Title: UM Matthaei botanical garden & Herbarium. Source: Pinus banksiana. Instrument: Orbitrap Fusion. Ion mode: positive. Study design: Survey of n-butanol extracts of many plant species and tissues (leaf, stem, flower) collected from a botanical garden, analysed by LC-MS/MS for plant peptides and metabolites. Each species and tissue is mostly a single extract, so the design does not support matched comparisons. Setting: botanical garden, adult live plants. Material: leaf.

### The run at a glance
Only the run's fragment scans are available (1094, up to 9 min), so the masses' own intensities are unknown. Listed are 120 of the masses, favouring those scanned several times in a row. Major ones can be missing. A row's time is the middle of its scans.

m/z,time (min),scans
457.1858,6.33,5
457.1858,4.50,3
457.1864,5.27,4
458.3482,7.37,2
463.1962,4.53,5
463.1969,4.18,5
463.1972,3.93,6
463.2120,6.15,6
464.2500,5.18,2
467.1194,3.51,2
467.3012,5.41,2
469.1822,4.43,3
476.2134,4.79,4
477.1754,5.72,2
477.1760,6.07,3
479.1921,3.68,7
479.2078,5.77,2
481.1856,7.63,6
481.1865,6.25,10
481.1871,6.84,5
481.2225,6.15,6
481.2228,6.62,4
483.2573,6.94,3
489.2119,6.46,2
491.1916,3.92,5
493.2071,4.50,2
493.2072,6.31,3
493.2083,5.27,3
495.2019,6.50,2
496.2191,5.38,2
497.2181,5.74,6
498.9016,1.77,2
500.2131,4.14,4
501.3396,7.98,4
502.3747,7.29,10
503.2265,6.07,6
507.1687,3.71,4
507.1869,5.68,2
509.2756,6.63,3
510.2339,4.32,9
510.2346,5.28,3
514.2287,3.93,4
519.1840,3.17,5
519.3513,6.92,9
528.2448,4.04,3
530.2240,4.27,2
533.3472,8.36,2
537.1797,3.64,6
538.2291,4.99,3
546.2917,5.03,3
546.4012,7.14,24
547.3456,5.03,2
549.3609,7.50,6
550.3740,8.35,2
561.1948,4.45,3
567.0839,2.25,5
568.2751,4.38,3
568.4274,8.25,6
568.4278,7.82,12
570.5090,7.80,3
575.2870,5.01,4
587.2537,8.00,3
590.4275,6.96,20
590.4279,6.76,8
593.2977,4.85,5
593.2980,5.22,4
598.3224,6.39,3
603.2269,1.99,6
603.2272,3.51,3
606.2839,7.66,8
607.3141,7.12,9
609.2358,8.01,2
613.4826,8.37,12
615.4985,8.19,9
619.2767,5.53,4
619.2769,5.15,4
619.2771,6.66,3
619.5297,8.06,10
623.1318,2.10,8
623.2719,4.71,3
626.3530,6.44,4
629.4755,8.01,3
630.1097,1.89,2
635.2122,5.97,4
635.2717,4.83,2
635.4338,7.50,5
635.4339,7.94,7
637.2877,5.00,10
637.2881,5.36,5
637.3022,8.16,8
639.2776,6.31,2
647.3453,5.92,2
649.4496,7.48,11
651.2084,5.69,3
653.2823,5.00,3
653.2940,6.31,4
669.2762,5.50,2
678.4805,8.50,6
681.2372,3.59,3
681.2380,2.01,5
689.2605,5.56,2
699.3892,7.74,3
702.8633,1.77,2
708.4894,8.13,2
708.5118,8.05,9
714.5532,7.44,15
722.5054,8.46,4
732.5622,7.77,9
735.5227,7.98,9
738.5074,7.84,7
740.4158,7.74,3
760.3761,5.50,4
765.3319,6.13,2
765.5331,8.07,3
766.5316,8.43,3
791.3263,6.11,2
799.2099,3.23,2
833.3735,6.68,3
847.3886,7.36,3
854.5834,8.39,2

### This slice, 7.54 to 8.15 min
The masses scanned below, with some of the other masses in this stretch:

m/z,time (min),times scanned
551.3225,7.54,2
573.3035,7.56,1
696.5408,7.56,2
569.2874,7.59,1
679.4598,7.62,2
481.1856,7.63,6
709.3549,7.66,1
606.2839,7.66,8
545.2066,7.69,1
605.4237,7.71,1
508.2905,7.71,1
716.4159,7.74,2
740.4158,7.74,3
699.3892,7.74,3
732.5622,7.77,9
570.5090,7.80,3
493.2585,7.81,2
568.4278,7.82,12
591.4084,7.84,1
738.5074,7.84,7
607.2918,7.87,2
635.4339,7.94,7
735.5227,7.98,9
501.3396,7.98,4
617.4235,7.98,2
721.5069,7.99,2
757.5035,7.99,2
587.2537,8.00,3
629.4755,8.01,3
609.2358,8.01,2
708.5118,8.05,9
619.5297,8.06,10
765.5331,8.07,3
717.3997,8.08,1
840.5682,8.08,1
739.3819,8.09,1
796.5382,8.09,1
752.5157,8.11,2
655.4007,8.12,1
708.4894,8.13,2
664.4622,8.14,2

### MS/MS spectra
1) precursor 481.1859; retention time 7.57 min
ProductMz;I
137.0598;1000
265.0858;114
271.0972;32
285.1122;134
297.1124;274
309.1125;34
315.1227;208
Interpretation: Best ion formula, uncertain: C27H29O8+. Estimated probability 0.86.
Annotated peaks: 137.0598 C8H9O2+; 265.0858 C17H13O3+; 285.1122 C17H17O4+ (C10H12O4 lost); 297.1124 C18H17O4+ (C9H12O4 lost); 315.1227 C18H19O5+ (C9H10O3 lost)

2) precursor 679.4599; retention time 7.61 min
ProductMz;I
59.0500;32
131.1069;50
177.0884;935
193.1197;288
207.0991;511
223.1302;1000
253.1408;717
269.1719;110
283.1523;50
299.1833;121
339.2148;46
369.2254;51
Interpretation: [M+Na]+ of C33H68O12, probably PPG (11), CC(O)COC(C)COC(C)COC(C)COC(C)COC(C)COC(C)COC(C)COC(C)COC(C)COC(C)CO. This ion alone may not settle the call. Estimated probability 0.72.
Annotated peaks: 131.1069 C7H15O2+; 269.1719 C13H26NaO4+; 299.1833 C14H28NaO5+

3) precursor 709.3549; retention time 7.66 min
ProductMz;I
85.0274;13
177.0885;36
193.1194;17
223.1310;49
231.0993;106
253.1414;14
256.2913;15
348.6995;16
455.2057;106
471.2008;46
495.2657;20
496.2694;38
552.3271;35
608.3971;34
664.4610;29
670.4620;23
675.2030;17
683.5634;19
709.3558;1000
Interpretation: Best ion formula, uncertain: C38H54NaO11+. This ion alone may not settle the call. Estimated probability 0.70.
Annotated peaks: 177.0885 C9H14NaO2+; 193.1194 C10H18NaO2+; 223.1310 C11H20NaO3+; 231.0993 C12H16NaO3+; 253.1414 C12H22NaO4+; 496.2694 C26H40O9+•; 709.3558 precursor

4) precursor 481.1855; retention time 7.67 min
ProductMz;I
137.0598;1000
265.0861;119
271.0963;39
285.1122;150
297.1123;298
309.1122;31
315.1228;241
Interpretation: Best ion formula, uncertain: C27H29O8+. Estimated probability 0.86.
Annotated peaks: 137.0598 C8H9O2+; 265.0861 C17H13O3+; 285.1122 C17H17O4+ (C10H12O4 lost); 297.1123 C18H17O4+ (C9H12O4 lost); 315.1228 C18H19O5+ (C9H10O3 lost)

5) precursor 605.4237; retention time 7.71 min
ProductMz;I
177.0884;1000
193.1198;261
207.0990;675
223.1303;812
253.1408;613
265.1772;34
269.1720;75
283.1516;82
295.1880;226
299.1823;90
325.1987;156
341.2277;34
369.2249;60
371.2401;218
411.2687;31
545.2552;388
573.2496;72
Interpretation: [M+Na]+ of C30H62O10; a weak lead is Polidocanol, CCCCCCCCCCCCOCCOCCOCCOCCOCCOCCOCCOCCOCCO or something close to it. This ion alone may not settle the call. Estimated probability 0.65.
Annotated peaks: 269.1720 C13H26NaO4+; 299.1823 C14H28NaO5+; 371.2401 C18H36NaO6+

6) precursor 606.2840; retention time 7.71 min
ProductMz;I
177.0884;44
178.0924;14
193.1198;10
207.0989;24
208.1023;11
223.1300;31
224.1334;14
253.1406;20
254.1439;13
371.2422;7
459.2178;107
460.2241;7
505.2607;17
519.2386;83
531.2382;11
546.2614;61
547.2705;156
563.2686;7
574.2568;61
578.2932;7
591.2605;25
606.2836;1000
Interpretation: Losses from the precursor: CH4O to 574.2568, C2H4O2 to 546.2614.

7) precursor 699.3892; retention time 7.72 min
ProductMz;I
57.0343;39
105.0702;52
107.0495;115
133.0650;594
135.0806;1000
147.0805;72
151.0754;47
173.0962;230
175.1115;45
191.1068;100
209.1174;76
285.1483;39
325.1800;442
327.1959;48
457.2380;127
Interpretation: [M+H]+ of C43H54O8; a weak lead is CCCCOCC(O)COc1ccc(C(C)(C)c2ccc(OCC(O)COc3ccc(C(C)(C)c4ccc(OCC5CO5)cc4)cc3)cc2)cc1 or something close to it. Estimated probability 0.52. Class: Benzene and substituted derivatives.
Annotated peaks: 105.0702 C8H9+; 107.0495 C7H7O+; 133.0650 C9H9O+; 135.0806 C9H11O+; 147.0805 C10H11O+; 151.0754 C9H11O2+; 173.0962 C12H13O+; 175.1115 C12H15O+; 191.1068 C12H15O2+; 209.1174 C12H17O3+; 325.1800 C21H25O3+; 327.1959 C21H27O3+; 457.2380 C30H33O4+
Ranked candidates for C43H54O8 [M+H]+: 0.40 CCCCOCC(O)COc1ccc(C(C)(C)c2ccc(OCC(O)COc3ccc(C(C)(C)c4ccc(OCC5CO5)cc4)cc3)cc2)cc1; 0.12 CC(C)COCC(O)COc1ccc(C(C)(C)c2ccc(OCC(O)COc3ccc(C(C)(C)c4ccc(OCC5CO5)cc4)cc3)cc2)cc1; 0.48 not listed

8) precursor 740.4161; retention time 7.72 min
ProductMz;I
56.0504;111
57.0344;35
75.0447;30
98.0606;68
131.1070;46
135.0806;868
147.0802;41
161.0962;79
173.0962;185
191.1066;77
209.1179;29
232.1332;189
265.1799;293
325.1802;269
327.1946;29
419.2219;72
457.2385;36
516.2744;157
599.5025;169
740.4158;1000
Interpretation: Best ion formula, uncertain: C45H58NO8+. Estimated probability 0.59.
Annotated peaks: 56.0504 C3H6N+; 57.0344 C3H5O+; 98.0606 C5H8NO+; 131.1070 C7H15O2+; 135.0806 C9H11O+; 147.0802 C10H11O+; 161.0962 C11H13O+; 173.0962 C12H13O+; 191.1066 C12H15O2+; 232.1332 C14H18NO2+; 265.1799 C16H25O3+; 325.1802 C21H25O3+; 419.2219 C27H31O4+; 457.2385 C30H33O4+; 516.2744 C32H38NO5+; 740.4158 precursor

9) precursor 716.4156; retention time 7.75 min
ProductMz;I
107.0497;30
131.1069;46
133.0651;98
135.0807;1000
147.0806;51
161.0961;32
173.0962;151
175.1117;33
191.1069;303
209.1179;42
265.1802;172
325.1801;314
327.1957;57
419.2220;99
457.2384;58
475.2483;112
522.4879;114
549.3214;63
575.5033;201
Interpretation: Appears at about the same time as scan 7, and the two masses fit one molecule, C43H54O8, as [M+H]+ there and [M+NH4]+ here. [M+NH4]+ of C43H54O8; a weak lead is CCCCOCC(O)COc1ccc(C(C)(C)c2ccc(OCC(O)COc3ccc(C(C)(C)c4ccc(OCC5CO5)cc4)cc3)cc2)cc1 or something close to it. Estimated probability 0.51. Class: Benzene and substituted derivatives.
Annotated peaks: 131.1069 C7H15O2+; 133.0651 C9H9O+; 135.0807 C9H11O+; 147.0806 C10H11O+; 173.0962 C12H13O+; 191.1069 C12H15O2+; 209.1179 C12H17O3+; 265.1802 C16H25O3+; 325.1801 C21H25O3+; 327.1957 C21H27O3+; 419.2220 C27H31O4+; 457.2384 C30H33O4+; 475.2483 C30H35O5+; 549.3214 C34H45O6+ (C9H13NO2 lost)
Ranked candidates for C43H54O8 [M+NH4]+: 0.37 CCCCOCC(O)COc1ccc(C(C)(C)c2ccc(OCC(O)COc3ccc(C(C)(C)c4ccc(OCC5CO5)cc4)cc3)cc2)cc1; 0.15 CC(C)COCC(O)COc1ccc(C(C)(C)c2ccc(OCC(O)COc3ccc(C(C)(C)c4ccc(OCC5CO5)cc4)cc3)cc2)cc1; 0.48 not listed

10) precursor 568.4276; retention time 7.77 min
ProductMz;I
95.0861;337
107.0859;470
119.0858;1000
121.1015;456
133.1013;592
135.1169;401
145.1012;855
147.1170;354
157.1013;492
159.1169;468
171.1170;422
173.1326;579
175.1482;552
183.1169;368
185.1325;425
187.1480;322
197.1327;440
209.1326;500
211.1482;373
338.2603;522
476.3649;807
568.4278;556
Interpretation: Small ions: 173.1326 C13H17+, 171.1170 C13H15+, 159.1169 C12H15+, 157.1013 C12H13+, 147.1170 C11H15+, 145.1012 C11H13+, 135.1169 C10H15+, 133.1013 C10H13+, 121.1015 C9H13+, 119.0858 C9H11+, 107.0859 C8H11+, 95.0861 C7H11+. Ranked ion formulas (unconfirmed): C36H59NO2P+, score 0.14.

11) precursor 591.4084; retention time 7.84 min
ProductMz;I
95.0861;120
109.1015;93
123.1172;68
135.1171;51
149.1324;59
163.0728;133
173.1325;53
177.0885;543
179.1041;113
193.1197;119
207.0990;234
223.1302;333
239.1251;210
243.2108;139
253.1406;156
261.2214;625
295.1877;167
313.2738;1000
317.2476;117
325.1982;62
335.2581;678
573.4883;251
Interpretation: Small ions: 173.1325 C13H17+, 149.1324 C11H17+, 135.1171 C10H15+, 123.1172 C9H15+, 109.1015 C8H13+, 95.0861 C7H11+.

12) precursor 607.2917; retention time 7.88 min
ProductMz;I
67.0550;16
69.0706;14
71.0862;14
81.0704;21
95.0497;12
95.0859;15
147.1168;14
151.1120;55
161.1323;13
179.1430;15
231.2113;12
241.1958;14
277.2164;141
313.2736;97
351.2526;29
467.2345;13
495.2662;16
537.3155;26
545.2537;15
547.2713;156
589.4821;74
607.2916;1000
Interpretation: Likely formula C36H38N4O5 ([M+H]+, ion C36H39N4O5+). Estimated probability 0.74.
Annotated peaks: 67.0550 C5H7+; 69.0706 C5H9+; 71.0862 C5H11+; 81.0704 C6H9+; 95.0497 C6H7O+; 95.0859 C7H11+; 147.1168 C11H15+; 151.1120 C10H15O+; 161.1323 C12H17+; 179.1430 C12H19O+; 231.2113 C17H27+; 241.1958 C18H25+; 277.2164 C18H29O2+; 467.2345 C30H31N2O3+ (C6H8N2O2 lost); 495.2662 C32H35N2O3+ (C4H4N2O2 lost); 545.2537 C34H33N4O3+ (C2H6O2 lost); 547.2713 C34H35N4O3+ (C2H4O2 lost); 607.2916 precursor

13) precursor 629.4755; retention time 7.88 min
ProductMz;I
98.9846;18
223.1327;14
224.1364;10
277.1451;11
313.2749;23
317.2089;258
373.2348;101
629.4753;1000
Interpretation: Best ion formula, uncertain: C37H66NaO6+.
Annotated peaks: 223.1327 C13H19O3+; 277.1451 C16H21O4+; 313.2749 C19H37O3+; 317.2089 C18H30NaO3+; 373.2348 C21H34NaO4+; 629.4753 precursor

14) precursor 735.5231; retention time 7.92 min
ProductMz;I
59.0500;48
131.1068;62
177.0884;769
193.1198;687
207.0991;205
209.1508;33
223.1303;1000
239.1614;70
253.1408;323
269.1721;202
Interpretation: Small ions: 131.1068 C7H15O2+. Ranked ion formulas (unconfirmed): C37H76NaO12+, score 0.25.

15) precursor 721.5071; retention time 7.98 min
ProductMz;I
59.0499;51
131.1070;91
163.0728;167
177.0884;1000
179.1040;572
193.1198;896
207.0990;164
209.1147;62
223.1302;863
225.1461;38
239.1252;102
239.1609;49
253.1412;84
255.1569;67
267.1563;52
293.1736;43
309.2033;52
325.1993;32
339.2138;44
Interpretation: Small ions: 131.1070 C7H15O2+, 59.0499 C3H7O+. Ranked ion formulas (unconfirmed): C36H74NaO12+, score 0.12.

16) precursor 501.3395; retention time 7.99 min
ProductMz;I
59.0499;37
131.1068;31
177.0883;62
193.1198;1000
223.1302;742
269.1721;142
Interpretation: Ranked ion formulas (unconfirmed): C25H50NaO8+, score 0.23.

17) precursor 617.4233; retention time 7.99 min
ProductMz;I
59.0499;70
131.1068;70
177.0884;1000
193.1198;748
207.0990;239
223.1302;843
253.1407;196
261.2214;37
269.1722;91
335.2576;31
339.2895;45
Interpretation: Small ions: 131.1068 C7H15O2+, 59.0499 C3H7O+.

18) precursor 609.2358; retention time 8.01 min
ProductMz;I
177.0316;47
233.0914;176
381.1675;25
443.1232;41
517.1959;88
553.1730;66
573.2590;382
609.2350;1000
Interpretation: Losses from the precursor: HCl to 573.2590, C4H8 to 553.1730.

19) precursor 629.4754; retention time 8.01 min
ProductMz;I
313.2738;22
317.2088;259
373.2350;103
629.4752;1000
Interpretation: Best ion formula, uncertain: C37H66NaO6+.
Annotated peaks: 313.2738 C19H37O3+; 317.2088 C18H30NaO3+; 373.2350 C21H34NaO4+; 629.4752 precursor

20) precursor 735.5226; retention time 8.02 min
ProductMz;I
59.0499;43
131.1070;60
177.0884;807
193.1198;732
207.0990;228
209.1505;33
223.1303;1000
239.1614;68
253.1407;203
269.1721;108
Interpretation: Small ions: 131.1070 C7H15O2+. Ranked ion formulas (unconfirmed): C37H76NaO12+, score 0.27.

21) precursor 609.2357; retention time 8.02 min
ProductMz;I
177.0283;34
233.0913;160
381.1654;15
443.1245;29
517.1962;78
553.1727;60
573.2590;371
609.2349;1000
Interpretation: Losses from the precursor: HCl to 573.2590, C4H8 to 553.1727.

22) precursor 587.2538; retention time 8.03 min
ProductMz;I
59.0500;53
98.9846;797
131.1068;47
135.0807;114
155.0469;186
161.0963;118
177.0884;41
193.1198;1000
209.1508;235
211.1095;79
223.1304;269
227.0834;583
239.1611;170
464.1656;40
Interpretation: Small ions: 135.0807 C9H11O+, 59.0500 C3H7O+.

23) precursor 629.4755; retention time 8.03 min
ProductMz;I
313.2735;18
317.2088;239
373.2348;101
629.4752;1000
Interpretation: Best ion formula, uncertain: C37H66NaO6+.
Annotated peaks: 313.2735 C19H37O3+; 317.2088 C18H30NaO3+; 373.2348 C21H34NaO4+; 629.4752 precursor

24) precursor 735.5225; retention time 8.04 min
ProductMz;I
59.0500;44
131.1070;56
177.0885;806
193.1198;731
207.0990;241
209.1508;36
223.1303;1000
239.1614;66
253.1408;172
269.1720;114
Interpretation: Small ions: 131.1070 C7H15O2+. Ranked ion formulas (unconfirmed): C37H76NaO12+, score 0.27.

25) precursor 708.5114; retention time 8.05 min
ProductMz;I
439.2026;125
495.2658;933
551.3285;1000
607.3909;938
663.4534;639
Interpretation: Losses from the precursor: C2H7N to 663.4534. Ranked ion formulas (unconfirmed): C44H71NO4P+, score 0.16.

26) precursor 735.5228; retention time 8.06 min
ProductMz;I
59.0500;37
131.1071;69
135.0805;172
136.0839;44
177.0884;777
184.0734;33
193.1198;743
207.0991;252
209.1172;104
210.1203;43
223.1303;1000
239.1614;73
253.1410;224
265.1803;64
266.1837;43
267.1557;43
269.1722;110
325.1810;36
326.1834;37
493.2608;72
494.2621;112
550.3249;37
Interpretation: Small ions: 135.0805 C9H11O+, 131.1071 C7H15O2+.

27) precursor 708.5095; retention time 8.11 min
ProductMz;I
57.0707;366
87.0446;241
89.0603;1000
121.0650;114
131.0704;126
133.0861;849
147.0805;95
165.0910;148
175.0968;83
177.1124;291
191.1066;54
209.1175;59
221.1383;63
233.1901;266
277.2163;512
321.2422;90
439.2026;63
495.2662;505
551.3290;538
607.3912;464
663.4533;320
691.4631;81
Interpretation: Losses from the precursor: C2H7N to 663.4533. Small ions: 133.0861 C6H13O3+, 131.0704 C6H11O3+, 121.0650 C8H9O+, 89.0603 C4H9O2+, 87.0446 C4H7O2+, 57.0707 C4H9+.

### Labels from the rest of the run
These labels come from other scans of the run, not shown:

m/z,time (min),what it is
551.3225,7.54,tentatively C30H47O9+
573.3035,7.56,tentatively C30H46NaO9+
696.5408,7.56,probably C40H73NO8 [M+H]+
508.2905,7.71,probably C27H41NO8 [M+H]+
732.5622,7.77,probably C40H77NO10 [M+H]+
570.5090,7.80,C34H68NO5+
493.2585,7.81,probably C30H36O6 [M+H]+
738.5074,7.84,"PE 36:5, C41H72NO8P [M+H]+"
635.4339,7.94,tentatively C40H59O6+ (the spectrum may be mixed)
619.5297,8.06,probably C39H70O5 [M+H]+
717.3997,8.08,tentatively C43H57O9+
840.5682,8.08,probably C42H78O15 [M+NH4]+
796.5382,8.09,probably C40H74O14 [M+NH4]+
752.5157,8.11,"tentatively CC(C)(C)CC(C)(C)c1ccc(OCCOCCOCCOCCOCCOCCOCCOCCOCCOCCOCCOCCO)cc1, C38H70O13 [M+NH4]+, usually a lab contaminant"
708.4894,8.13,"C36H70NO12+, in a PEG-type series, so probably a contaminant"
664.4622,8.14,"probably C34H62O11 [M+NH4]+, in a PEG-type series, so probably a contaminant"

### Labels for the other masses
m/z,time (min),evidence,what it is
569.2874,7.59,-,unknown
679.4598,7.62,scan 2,"likely PPG (11), C33H68O12 [M+Na]+, usually a lab contaminant"
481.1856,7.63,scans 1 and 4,tentatively C27H29O8+
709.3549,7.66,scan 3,tentatively C38H54NaO11+
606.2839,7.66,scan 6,unknown
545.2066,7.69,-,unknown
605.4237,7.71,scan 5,"tentatively Polidocanol or an isomer, C30H62O10 [M+Na]+, usually a lab contaminant"
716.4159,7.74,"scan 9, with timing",probably [M+NH4]+ of the molecule that gives 699.3892 (C43H54O8)
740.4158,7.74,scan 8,tentatively C45H58NO8+
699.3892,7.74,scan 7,"tentatively CCCCOCC(O)COc1ccc(C(C)(C)c2ccc(OCC(O)COc3ccc(C(C)(C)c4ccc(OCC5CO5)cc4)cc3)cc2)cc1 or an isomer, C43H54O8 [M+H]+"
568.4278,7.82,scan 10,unknown
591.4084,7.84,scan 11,unknown
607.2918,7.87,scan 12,probably C36H38N4O5 [M+H]+
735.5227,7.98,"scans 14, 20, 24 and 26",unknown
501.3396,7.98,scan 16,unknown
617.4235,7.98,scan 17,unknown
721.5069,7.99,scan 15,unknown
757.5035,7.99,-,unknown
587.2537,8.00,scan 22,unknown
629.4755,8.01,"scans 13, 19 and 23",tentatively C37H66NaO6+
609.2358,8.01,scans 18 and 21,unknown
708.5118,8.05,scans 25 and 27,unknown
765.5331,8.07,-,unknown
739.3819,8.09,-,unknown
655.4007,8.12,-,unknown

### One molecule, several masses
- At 7.74 min, 2 masses probably come from one molecule, tentatively CCCCOCC(O)COc1ccc(C(C)(C)c2ccc(OCC(O)COc3ccc(C(C)(C)c4ccc(OCC5CO5)cc4)cc3)cc2)cc1 or an isomer (C43H54O8): 699.3892 [M+H]+ and 716.4159 [M+NH4]+.